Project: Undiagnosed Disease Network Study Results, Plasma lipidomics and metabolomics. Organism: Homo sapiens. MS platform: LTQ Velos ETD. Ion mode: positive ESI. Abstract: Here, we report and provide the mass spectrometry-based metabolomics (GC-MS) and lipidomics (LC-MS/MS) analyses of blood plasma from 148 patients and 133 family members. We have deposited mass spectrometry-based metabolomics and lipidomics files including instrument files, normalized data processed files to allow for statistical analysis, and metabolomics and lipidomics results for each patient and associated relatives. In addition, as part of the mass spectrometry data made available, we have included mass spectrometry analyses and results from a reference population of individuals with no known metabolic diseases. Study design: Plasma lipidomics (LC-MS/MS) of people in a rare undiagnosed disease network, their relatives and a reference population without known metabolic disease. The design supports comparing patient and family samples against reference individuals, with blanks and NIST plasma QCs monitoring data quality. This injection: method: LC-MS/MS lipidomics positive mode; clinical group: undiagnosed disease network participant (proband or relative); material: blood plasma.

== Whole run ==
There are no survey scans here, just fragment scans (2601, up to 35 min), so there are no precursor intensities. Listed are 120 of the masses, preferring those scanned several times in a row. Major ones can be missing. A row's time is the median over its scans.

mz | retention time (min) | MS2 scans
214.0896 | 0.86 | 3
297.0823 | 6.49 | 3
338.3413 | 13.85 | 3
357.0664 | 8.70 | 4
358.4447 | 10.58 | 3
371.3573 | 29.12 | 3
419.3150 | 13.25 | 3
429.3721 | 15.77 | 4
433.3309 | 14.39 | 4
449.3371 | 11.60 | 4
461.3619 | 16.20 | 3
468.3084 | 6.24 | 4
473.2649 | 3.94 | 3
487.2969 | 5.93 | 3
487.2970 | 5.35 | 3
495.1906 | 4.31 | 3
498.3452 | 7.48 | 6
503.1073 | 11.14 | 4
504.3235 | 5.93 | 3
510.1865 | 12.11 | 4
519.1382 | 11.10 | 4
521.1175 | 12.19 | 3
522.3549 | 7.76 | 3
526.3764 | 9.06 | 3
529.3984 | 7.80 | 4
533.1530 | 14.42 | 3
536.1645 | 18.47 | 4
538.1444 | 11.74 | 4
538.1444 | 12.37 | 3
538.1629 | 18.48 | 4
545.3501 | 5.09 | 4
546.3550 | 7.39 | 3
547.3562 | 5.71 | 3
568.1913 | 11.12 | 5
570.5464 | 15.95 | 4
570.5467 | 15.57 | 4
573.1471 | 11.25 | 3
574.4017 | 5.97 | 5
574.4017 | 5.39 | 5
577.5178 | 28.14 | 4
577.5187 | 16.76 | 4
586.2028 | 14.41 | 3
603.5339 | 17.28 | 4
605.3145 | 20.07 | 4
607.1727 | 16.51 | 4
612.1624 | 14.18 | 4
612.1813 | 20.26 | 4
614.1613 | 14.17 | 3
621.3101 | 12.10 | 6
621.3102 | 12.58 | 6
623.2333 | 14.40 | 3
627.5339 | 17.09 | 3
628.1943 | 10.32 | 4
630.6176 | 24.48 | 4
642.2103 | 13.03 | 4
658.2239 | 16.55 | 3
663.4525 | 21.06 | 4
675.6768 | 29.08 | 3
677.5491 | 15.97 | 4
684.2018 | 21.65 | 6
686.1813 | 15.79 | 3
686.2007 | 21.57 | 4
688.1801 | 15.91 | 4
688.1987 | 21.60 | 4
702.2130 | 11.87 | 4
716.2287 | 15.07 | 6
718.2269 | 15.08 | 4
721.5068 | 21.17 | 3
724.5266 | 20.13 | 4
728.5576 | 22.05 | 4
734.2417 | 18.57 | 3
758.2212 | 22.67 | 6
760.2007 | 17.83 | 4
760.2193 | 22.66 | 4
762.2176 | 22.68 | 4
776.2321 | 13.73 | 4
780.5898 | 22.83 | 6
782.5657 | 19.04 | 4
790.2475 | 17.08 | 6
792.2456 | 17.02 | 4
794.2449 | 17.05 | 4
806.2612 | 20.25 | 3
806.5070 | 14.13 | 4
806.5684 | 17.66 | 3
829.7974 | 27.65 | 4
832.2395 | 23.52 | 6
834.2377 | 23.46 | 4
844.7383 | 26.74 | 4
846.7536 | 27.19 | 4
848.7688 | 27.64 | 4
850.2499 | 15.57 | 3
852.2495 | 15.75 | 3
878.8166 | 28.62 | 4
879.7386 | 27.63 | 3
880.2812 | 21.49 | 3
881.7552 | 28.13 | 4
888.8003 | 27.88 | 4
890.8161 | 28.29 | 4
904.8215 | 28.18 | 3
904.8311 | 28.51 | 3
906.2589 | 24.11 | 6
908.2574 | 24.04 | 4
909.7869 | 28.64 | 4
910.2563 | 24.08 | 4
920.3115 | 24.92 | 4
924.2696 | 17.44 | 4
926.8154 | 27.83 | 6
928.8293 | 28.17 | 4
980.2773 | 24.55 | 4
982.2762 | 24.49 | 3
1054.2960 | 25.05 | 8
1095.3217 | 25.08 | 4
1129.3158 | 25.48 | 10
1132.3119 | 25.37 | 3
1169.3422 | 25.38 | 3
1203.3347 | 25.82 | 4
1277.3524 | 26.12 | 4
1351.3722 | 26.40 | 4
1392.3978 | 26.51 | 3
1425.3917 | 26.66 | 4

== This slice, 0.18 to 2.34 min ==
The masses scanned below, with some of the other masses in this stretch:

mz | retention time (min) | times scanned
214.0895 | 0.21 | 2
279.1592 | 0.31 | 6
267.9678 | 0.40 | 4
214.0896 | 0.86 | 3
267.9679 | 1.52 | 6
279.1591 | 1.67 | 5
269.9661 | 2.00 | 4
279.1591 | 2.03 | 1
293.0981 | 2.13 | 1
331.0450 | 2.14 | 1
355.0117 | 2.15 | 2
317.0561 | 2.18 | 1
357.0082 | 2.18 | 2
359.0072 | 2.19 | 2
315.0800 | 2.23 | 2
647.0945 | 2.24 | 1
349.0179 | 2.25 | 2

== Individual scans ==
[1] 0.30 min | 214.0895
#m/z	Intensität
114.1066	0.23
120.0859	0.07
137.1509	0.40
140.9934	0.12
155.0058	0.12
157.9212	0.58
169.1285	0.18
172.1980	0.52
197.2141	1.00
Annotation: Ion formula probably C10H16NO2S+. A better scan would help confirm this. Much of the strong signal is not assigned to this ion.

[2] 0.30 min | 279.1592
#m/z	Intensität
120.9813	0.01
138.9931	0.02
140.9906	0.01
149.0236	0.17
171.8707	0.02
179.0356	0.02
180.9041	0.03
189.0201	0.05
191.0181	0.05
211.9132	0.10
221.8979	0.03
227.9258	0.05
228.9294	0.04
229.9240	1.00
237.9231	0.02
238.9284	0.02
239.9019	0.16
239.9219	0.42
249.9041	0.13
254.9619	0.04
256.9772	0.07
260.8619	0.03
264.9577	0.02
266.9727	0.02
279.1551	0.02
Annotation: Ion formula probably C16H23O4+. Much of the strong signal is not assigned to this ion.

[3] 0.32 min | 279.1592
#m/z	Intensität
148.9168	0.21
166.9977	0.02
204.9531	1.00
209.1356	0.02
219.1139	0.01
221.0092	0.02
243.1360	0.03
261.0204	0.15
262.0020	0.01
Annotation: Ion formula C16H23O4+; adduct and structure open. A better scan would help confirm this. Much of the strong signal is not assigned to this ion.

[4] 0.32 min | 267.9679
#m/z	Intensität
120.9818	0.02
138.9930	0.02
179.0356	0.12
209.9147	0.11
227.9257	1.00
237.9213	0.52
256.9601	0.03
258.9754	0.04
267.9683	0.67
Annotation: Reads as inorganic or metal-containing ion. Estimated probability 0.80.

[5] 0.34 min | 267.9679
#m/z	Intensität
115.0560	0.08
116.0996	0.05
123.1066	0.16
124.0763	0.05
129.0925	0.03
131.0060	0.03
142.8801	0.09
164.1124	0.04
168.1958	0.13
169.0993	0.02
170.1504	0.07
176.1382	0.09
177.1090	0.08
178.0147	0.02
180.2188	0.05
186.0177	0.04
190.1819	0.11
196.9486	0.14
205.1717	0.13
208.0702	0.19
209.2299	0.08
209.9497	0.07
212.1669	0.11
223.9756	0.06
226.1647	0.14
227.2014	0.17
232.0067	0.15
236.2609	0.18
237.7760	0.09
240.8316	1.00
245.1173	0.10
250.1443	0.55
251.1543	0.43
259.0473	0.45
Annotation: Reads as inorganic or metal-containing ion. A better scan would help confirm this. Estimated probability 0.78.

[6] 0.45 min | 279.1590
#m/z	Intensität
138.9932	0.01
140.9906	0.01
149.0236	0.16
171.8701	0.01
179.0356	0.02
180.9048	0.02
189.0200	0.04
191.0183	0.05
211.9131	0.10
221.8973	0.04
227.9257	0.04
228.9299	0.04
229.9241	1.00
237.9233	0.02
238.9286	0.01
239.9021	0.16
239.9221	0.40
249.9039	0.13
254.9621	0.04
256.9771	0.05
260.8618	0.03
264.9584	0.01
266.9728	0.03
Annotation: Ion formula probably C16H23O4+. Much of the strong signal is not assigned to this ion.

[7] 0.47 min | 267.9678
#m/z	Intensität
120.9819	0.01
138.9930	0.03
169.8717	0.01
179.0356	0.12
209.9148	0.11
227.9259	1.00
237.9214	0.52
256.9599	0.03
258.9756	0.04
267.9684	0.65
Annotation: Reads as inorganic or metal-containing ion. Estimated probability 0.80.

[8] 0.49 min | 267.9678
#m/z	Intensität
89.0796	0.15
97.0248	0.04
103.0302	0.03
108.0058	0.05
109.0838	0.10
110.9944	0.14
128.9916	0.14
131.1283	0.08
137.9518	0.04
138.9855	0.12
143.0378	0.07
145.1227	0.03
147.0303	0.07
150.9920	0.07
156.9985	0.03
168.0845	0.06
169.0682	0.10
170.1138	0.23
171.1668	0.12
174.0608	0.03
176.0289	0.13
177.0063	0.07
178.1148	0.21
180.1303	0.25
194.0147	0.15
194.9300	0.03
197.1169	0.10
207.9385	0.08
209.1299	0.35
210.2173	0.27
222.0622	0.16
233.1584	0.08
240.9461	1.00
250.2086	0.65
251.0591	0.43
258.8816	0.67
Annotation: Reads as inorganic or metal-containing ion. A better scan would help confirm this. Estimated probability 0.78.

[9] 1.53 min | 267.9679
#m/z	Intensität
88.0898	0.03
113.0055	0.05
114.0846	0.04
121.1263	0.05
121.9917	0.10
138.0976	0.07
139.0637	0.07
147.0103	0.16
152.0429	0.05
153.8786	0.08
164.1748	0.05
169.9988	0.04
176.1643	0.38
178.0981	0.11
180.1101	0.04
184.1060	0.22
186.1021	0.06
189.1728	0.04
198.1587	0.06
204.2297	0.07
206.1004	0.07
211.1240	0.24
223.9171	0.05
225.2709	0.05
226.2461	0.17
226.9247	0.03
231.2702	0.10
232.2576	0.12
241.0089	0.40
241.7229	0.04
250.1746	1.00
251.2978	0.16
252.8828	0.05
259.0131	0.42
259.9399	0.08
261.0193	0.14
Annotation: Reads as inorganic or metal-containing ion. A better scan would help confirm this. Estimated probability 0.78.

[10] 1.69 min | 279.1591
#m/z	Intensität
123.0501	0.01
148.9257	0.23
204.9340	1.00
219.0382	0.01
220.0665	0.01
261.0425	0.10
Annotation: Ion formula probably C16H23O4+. A better scan would help confirm this. Much of the strong signal is not assigned to this ion.

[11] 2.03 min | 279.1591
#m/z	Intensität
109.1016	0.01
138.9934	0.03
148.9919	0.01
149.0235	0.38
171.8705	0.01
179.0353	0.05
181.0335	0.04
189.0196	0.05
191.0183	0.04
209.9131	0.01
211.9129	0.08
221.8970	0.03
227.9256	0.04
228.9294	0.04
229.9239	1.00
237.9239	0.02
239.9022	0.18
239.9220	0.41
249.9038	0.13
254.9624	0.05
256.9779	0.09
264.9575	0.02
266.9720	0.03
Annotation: Ion formula probably C16H23O4+. Much of the strong signal is not assigned to this ion.

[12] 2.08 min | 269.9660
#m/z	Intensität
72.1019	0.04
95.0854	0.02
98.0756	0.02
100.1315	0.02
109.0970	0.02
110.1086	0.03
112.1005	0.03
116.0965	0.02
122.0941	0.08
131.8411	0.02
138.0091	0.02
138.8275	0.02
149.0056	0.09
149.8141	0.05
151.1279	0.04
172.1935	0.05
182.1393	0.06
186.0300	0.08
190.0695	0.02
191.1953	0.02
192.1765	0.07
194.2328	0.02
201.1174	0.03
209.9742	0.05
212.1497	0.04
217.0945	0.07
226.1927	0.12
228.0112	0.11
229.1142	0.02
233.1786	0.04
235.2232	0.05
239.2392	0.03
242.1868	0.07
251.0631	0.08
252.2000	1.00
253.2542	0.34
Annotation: Reads as inorganic or metal-containing ion. A better scan would help confirm this. Estimated probability 0.78.

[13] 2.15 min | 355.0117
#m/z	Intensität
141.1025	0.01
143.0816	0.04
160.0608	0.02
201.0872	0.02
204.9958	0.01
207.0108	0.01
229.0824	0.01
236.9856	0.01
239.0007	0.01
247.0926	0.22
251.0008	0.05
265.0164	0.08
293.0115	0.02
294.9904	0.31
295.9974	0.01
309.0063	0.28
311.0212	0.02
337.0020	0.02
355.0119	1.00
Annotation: Precursor loses CH2O2 to 309.0063, C2H4O2 to 294.9904. Small ions: 143.0816 C6H11N2O2+.

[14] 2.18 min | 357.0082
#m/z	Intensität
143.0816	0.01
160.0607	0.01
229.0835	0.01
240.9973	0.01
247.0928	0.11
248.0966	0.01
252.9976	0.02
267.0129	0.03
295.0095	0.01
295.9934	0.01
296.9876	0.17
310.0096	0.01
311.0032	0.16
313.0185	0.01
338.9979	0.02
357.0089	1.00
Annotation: Precursor loses CH2O2 to 311.0032, C2H4O2 to 296.9876. Small ions: 143.0816 C6H11N2O2+.

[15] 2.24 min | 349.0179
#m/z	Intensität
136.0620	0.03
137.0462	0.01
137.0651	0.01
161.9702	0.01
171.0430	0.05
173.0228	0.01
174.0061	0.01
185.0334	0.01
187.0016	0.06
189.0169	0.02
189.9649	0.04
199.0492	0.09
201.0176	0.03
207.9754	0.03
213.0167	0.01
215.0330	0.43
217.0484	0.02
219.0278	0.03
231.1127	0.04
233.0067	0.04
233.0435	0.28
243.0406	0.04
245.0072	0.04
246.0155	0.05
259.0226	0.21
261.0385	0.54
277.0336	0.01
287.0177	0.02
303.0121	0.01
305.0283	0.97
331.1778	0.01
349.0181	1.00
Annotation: Precursor loses CO2 to 305.0283. Ranked ion formulas (unconfirmed): C9H10N4O9P+, score 0.27.

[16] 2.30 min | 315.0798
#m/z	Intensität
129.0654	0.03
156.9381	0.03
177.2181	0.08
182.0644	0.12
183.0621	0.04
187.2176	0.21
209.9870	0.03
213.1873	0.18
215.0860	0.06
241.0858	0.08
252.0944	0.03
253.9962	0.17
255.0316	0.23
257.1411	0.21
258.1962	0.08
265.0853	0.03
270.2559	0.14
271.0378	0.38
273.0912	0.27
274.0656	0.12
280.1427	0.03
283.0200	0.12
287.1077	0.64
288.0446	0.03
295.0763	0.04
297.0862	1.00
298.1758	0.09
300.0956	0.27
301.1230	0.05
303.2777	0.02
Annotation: Ion formula C10H16N2NaO8+; adduct and structure open. Another ion of the same compound would help confirm this. Much of the strong signal is not assigned to this ion.

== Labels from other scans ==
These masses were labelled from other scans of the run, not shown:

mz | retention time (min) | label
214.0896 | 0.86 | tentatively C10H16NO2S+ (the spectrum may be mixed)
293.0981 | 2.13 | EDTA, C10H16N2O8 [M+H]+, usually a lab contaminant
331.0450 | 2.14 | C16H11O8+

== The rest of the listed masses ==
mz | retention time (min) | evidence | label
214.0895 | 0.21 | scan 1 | tentatively C10H16NO2S+ (the spectrum may be mixed)
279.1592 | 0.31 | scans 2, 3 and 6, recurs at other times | tentatively C16H23O4+ (the spectrum may be mixed) (perhaps background, or a peak's tail)
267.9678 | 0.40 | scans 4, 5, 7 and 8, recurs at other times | probably an inorganic or metal-containing ion (perhaps background, or a peak's tail)
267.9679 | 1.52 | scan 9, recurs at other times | probably an inorganic or metal-containing ion (perhaps background, or a peak's tail)
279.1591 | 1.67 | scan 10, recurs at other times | tentatively C16H23O4+ (the spectrum may be mixed) (perhaps background, or a peak's tail)
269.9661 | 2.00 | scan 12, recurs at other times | probably an inorganic or metal-containing ion (perhaps background, or a peak's tail)
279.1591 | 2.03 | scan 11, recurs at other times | tentatively C16H23O4+ (the spectrum may be mixed) (perhaps background, or a peak's tail)
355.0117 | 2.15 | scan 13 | unknown
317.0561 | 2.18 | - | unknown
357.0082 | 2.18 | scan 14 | unknown
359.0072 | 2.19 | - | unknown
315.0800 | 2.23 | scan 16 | probably C10H16N2NaO8+ (the spectrum may be mixed)
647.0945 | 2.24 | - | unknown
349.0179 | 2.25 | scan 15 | unknown